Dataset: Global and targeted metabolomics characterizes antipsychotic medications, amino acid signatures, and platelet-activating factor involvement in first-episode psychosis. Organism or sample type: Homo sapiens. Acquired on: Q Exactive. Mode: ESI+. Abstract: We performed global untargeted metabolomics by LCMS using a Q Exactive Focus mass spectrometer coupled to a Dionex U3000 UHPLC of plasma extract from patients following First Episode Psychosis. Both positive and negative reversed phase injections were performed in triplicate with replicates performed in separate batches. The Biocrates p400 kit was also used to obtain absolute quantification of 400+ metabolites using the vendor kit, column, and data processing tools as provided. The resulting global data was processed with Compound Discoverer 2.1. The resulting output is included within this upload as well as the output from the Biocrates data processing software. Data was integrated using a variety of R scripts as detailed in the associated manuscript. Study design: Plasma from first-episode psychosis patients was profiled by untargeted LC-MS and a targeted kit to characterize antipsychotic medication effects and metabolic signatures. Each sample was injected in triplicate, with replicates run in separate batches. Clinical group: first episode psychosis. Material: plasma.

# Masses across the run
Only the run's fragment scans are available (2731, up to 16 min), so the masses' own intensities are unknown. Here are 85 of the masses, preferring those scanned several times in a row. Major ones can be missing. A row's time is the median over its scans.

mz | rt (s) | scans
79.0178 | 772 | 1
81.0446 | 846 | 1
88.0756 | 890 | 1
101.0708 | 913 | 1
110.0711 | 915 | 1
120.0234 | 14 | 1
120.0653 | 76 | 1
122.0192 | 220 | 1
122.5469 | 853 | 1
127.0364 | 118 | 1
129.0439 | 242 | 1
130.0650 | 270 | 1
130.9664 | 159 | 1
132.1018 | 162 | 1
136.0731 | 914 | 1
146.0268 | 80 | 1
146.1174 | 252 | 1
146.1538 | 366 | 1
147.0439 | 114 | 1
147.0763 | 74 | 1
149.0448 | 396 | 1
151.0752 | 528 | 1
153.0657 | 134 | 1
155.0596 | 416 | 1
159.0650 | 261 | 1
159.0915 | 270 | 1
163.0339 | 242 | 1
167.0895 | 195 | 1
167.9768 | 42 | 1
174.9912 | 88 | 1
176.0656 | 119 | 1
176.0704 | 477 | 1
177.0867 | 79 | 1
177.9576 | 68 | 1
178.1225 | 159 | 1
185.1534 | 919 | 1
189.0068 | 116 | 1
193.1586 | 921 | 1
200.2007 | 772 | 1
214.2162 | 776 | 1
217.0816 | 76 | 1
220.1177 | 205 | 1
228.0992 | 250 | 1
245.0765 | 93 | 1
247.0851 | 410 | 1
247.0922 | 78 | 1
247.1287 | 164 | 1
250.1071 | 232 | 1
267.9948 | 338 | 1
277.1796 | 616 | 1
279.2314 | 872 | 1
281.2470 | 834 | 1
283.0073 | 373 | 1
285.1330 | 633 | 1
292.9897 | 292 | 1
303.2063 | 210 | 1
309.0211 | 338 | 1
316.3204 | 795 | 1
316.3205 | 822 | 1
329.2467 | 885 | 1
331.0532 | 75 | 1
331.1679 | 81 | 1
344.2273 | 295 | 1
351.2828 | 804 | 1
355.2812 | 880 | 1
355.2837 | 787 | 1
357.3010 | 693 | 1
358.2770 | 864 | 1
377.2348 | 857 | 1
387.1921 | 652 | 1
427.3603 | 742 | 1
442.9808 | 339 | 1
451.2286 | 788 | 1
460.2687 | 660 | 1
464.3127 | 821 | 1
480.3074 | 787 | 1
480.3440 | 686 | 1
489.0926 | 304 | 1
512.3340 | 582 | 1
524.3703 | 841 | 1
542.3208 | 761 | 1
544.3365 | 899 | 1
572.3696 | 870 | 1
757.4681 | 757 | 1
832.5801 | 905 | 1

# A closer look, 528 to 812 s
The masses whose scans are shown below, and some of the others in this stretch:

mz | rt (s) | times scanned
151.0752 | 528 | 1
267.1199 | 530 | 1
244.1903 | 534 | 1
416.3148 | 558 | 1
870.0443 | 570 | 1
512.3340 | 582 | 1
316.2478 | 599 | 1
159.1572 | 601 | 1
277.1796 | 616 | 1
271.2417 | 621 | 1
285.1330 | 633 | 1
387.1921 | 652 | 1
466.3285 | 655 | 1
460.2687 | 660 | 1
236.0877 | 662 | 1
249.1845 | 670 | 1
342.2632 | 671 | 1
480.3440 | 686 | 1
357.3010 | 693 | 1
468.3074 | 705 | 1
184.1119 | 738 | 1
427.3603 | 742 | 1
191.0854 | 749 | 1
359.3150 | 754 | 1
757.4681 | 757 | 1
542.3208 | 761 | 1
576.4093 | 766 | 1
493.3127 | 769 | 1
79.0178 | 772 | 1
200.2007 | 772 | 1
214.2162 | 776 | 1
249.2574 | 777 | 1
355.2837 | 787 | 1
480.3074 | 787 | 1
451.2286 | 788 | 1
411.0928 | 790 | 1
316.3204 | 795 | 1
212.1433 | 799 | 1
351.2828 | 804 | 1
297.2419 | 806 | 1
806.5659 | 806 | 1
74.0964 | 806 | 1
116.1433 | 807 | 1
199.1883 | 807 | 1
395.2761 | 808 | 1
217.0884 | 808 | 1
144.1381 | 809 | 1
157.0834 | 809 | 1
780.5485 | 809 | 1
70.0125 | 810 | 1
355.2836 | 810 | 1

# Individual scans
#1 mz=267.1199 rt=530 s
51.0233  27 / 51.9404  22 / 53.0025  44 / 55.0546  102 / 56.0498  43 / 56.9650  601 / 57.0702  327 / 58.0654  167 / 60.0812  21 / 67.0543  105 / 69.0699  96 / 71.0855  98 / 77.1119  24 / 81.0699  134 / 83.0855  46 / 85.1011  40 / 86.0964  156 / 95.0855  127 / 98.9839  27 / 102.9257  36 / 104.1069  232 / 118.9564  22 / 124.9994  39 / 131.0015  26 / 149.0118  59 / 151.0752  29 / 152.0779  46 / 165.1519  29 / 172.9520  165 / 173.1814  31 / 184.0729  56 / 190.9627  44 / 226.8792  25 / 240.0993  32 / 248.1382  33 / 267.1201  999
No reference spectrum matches. No formula scored well. Fragments with one fitting formula: 104.1069 C5H14NO+, 95.0855 C7H11+, 86.0964 C5H12N+, 85.1011 C6H13+, 83.0855 C6H11+, 81.0699 C6H9+, 71.0855 C5H11+, 69.0699 C5H9+, 67.0543 C5H7+, 58.0654 C3H8N+, 57.0702 C4H9+, 56.0498 C3H6N+, 55.0546 C4H7+.

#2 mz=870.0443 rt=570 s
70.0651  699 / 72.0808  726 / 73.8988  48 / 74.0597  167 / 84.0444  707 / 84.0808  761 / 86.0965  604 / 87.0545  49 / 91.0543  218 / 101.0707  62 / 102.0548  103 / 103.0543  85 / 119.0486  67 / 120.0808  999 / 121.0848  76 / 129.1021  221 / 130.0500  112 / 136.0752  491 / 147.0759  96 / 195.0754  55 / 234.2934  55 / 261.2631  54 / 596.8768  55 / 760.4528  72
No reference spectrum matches. No formula scored well. Fragments with one fitting formula: 147.0759 C5H11N2O3+, 130.0500 C5H8NO3+, 129.1021 C6H13N2O+, 120.0808 C8H10N+, 103.0543 C8H7+, 102.0548 C4H8NO2+, 101.0707 C4H9N2O+, 91.0543 C7H7+, 86.0965 C5H12N+, 84.0808 C5H10N+, 84.0444 C4H6NO+, 74.0597 C3H8NO+, 72.0808 C4H10N+, 70.0651 C4H8N+.

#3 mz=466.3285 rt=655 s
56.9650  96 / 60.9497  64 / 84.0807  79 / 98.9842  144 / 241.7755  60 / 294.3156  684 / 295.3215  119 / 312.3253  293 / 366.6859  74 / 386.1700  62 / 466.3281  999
C23H49NO6P+; most likely C23H48NO6P as [M+H]+. No structure assigned. Likely class: Glycerophospholipids.
Chance of each structure for C23H48NO6P [M+H]+: CCCCCCCCC=CCCCCCCCCNCCOP(=O)(O)OCC(O)CO (in silico) 0.09 | none of these 0.91
Fragment ions: 466.3281: precursor | 312.3253: C20H42NO+ | 294.3156: C20H40N+ | 98.9842: H4O4P+ | 84.0807: C5H10N+

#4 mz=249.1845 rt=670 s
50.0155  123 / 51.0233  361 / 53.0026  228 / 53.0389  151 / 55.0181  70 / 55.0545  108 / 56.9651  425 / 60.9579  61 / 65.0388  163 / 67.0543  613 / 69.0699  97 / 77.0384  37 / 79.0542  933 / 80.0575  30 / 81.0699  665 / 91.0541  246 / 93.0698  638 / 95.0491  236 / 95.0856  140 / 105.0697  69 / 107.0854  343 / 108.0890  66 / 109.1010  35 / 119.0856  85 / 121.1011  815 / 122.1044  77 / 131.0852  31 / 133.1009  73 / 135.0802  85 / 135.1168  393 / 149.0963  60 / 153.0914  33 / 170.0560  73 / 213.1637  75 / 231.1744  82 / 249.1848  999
Composition C16H25O2+; not identified further.
Fragment ions: 249.1848: precursor | 231.1744: C16H23O+ | 213.1637: C16H21+ | 149.0963: C10H13O+ | 135.1168: C10H15+ | 135.0802: C9H11O+ | 133.1009: C10H13+ | 121.1011: C9H13+ | 119.0856: C9H11+ | 107.0854: C8H11+ | 105.0697: C8H9+ | 95.0856: C7H11+ | 95.0491: C6H7O+ | 93.0698: C7H9+ | 91.0541: C7H7+ | 81.0699: C6H9+ | 79.0542: C6H7+ | 77.0384: C6H5+ | 69.0699: C5H9+ | 67.0543: C5H7+ | 65.0388: C5H5+ | 55.0545: C4H7+ | 55.0181: C3H3O+ | 53.0389: C4H5+ | 53.0026: C3HO+ | 51.0233: C4H3+ | 50.0155: C4H2+•

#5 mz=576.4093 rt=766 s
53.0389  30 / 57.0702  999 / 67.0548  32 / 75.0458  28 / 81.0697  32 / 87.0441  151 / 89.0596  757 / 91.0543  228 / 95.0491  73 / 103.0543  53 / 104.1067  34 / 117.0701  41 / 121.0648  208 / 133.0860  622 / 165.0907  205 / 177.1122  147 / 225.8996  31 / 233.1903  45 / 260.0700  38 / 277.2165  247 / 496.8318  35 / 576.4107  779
C30H58NO9+; most likely C30H54O9 as [M+NH4]+. No structure assigned.
Chance of each structure for C30H54O9 [M+NH4]+: Anapoe-X-114, CC(C)(C)CC(C)(C)c1ccc(OCCOCCOCCOCCOCCOCCOCCOCCO)cc1 0.53 | CCCCCCCCc1ccc(OCCOCCOCCOCCOCCOCCOCCOCCO)cc1 0.11 | none of these 0.36
Fragment ions: 576.4107: precursor | 277.2165: C18H29O2+ | 233.1903: C16H25O+ | 177.1122: C8H17O4+ | 165.0907: C10H13O2+ | 133.0860: C6H13O3+ | 121.0648: C8H9O+ | 117.0701: C9H9+ | 103.0543: C8H7+ | 95.0491: C6H7O+ | 91.0543: C7H7+ | 89.0596: C4H9O2+ | 87.0441: C4H7O2+ | 57.0702: C4H9+

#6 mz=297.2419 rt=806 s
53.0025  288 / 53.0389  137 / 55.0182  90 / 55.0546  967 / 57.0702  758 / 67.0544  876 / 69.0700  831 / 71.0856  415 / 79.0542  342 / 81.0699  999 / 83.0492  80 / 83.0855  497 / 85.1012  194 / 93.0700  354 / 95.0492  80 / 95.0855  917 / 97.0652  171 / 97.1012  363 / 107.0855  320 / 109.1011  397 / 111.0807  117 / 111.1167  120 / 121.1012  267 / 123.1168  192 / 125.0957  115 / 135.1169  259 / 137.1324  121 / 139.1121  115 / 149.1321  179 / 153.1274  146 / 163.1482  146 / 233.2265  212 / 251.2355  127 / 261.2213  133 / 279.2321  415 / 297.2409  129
Tentatively the lipid FA 18:1;O2 (C18H34O4, [M+H-H2O]+).
Fragment ions: 297.2409: precursor | 279.2321: C18H31O2+ | 261.2213: C18H29O+ | 233.2265: C17H29+ | 163.1482: C12H19+ | 153.1274: C10H17O+ | 149.1321: C11H17+ | 139.1121: C9H15O+ | 137.1324: C10H17+ | 135.1169: C10H15+ | 125.0957: C8H13O+ | 123.1168: C9H15+ | 121.1012: C9H13+ | 111.1167: C8H15+ | 111.0807: C7H11O+ | 109.1011: C8H13+ | 107.0855: C8H11+ | 97.1012: C7H13+ | 97.0652: C6H9O+ | 95.0855: C7H11+ | 95.0492: C6H7O+ | 93.0700: C7H9+ | 85.1012: C6H13+ | 83.0855: C6H11+ | 83.0492: C5H7O+ | 81.0699: C6H9+ | 79.0542: C6H7+ | 71.0856: C5H11+ | 69.0700: C5H9+ | 67.0544: C5H7+ | 57.0702: C4H9+ | 55.0546: C4H7+ | 55.0182: C3H3O+ | 53.0389: C4H5+ | 53.0025: C3HO+

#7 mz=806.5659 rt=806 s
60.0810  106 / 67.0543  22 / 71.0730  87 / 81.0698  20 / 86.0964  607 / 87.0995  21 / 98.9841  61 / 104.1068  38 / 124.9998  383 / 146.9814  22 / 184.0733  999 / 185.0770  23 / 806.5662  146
Likely the lipid PC 38:6 (C46H80NO8P, [M+H]+).
Fragment ions: 806.5662: precursor | 184.0733: C5H15NO4P+ | 124.9998: C2H6O4P+ | 98.9841: H4O4P+ | 86.0964: C5H12N+ | 60.0810: C3H10N+

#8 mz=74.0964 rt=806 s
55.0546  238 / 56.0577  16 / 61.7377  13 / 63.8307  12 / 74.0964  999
Best ion formula, uncertain: C4H12N+.

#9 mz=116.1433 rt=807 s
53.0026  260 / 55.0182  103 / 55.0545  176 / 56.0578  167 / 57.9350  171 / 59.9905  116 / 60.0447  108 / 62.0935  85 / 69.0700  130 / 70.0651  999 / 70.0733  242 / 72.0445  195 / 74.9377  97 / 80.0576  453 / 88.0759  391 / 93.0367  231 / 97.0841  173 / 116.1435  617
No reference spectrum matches. No formula scored well.

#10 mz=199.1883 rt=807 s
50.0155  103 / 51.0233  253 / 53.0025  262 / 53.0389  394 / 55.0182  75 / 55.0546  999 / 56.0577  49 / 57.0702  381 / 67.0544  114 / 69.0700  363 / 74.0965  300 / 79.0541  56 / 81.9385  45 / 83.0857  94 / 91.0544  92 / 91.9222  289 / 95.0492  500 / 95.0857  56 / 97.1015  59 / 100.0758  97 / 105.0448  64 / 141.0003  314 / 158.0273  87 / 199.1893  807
C12H24NO+; most likely C12H23NO as [M+H]+. No structure assigned. The selected precursor is its M+1 isotope peak.

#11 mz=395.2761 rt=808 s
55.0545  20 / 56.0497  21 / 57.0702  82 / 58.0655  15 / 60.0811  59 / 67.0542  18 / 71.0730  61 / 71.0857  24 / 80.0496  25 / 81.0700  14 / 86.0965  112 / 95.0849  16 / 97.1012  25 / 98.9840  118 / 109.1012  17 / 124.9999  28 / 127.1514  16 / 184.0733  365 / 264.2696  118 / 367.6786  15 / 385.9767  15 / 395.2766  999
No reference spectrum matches. No formula scored well. Fragments with one fitting formula: 97.1012 C7H13+, 86.0965 C5H12N+, 80.0496 C5H6N+, 71.0857 C5H11+, 60.0811 C3H10N+, 57.0702 C4H9+, 56.0497 C3H6N+, 55.0545 C4H7+.

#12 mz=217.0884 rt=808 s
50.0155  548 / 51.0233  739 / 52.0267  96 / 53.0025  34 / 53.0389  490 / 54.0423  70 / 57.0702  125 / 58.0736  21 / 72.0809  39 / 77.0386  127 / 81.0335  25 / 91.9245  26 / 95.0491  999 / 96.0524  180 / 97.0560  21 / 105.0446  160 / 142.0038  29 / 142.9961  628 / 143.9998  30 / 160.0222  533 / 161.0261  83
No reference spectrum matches. No formula scored well. Fragments with one fitting formula: 95.0491 C6H7O+, 57.0702 C4H9+, 53.0389 C4H5+, 51.0233 C4H3+.

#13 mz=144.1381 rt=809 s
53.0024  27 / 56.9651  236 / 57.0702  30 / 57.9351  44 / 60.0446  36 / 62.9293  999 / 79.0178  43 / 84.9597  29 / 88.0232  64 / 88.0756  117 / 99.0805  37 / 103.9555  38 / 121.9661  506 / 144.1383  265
Composition C8H18NO+; not identified further. A better scan would help confirm this. Some main peaks are unassigned, so the spectrum may be mixed.

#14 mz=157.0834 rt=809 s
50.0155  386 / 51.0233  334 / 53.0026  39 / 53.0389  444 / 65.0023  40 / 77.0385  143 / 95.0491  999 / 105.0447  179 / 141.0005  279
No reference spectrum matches. Tentative formulas, best first: C6H14NaO3+, score 0.12.

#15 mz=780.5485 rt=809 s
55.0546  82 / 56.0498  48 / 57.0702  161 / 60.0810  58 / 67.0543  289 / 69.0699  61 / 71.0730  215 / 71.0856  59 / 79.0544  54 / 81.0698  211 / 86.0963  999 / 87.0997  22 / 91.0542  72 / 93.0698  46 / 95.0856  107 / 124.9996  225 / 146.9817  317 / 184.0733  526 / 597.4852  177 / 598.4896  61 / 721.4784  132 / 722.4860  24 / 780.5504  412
Tentatively the lipid PC 36:5 (C44H78NO8P, [M+H]+).
Fragment ions: 780.5504: precursor | 721.4784: C41H70O8P+ | 184.0733: C5H15NO4P+ | 124.9996: C2H6O4P+ | 95.0856: C7H11+ | 93.0698: C7H9+ | 91.0542: C7H7+ | 86.0963: C5H12N+ | 81.0698: C6H9+ | 79.0544: C6H7+ | 71.0856: C5H11+ | 69.0699: C5H9+ | 67.0543: C5H7+ | 60.0810: C3H10N+ | 57.0702: C4H9+ | 56.0498: C3H6N+ | 55.0546: C4H7+

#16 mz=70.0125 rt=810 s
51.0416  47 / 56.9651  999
Likely inorganic or metal-containing ion. A better scan would help confirm this.

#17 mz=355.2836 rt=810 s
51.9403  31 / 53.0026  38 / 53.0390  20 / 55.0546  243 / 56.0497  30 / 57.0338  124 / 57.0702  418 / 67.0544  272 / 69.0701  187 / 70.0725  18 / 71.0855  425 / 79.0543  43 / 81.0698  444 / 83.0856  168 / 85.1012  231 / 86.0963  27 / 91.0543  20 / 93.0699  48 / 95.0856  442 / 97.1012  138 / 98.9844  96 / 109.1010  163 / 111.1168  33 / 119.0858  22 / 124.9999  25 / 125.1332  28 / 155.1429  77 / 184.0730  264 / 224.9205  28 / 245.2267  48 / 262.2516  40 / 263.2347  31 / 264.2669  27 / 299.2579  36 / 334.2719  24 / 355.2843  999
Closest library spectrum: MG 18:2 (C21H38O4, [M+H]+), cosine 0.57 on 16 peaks; too weak to name it. Tentative formulas, best first: C21H39O4+, score 0.89. Top candidate: [M+H]+ of C21H38O4. Under C21H39O4+: fragments: 299.2579 C18H35O3+, 245.2267 C18H29+, 155.1429 C10H19O+, 125.1332 C9H17+, 119.0858 C9H11+, 111.1168 C8H15+, 109.1010 C8H13+, 97.1012 C7H13+, 95.0856 C7H11+, 93.0699 C7H9+, 91.0543 C7H7+, 85.1012 C6H13+, 83.0856 C6H11+, 81.0698 C6H9+, 79.0543 C6H7+, 71.0855 C5H11+, 69.0701 C5H9+, 67.0544 C5H7+, 57.0702 C4H9+, 57.0338 C3H5O+, 55.0546 C4H7+, 53.0390 C4H5+, 53.0026 C3HO+.

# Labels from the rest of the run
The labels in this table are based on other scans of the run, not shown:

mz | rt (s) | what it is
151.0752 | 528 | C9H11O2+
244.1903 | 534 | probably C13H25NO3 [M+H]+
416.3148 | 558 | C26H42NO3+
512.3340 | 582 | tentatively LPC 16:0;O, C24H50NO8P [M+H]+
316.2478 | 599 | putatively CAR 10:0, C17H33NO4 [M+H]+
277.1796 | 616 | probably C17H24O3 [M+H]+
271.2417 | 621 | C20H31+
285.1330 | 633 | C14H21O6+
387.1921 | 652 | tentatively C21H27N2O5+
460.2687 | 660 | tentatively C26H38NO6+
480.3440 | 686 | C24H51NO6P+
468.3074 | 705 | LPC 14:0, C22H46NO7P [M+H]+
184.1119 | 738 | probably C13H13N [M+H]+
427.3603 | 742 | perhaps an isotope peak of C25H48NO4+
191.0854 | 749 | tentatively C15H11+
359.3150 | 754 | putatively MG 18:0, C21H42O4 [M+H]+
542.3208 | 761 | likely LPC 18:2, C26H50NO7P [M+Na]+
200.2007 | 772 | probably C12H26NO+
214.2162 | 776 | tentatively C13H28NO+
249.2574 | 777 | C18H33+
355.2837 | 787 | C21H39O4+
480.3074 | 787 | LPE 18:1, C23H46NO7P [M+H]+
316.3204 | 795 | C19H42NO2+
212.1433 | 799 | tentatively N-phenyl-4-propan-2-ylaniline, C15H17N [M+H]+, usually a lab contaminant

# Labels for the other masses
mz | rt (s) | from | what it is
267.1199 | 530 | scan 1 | unlabelled
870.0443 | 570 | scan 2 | unlabelled
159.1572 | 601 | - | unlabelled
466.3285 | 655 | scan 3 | probably C23H48NO6P [M+H]+
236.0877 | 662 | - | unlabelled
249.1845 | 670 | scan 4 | C16H25O2+
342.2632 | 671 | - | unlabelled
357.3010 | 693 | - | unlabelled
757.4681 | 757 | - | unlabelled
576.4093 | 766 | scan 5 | probably C30H54O9 [M+NH4]+
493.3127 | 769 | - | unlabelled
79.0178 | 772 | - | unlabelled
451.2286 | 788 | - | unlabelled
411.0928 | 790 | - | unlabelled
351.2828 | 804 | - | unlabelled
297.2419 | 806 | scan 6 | tentatively FA 18:1;O2, C18H34O4 [M+H-H2O]+
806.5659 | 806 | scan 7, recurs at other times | likely PC 38:6, C46H80NO8P [M+H]+ (perhaps background, or a peak's tail)
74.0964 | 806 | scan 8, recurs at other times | tentatively C4H12N+ (perhaps background, or a peak's tail)
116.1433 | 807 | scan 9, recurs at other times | unlabelled (perhaps background, or a peak's tail)
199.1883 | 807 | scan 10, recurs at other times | perhaps an isotope peak of C12H24NO+ (perhaps background, or a peak's tail)
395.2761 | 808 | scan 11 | unlabelled
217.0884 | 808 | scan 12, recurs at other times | unlabelled (perhaps background, or a peak's tail)
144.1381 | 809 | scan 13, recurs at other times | probably C8H18NO+ (the spectrum may be mixed) (perhaps background, or a peak's tail)
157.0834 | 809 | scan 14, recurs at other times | unlabelled (perhaps background, or a peak's tail)
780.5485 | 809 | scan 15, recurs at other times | tentatively PC 36:5, C44H78NO8P [M+H]+ (perhaps background, or a peak's tail)
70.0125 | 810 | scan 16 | probably an inorganic or metal-containing ion
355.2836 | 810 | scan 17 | unlabelled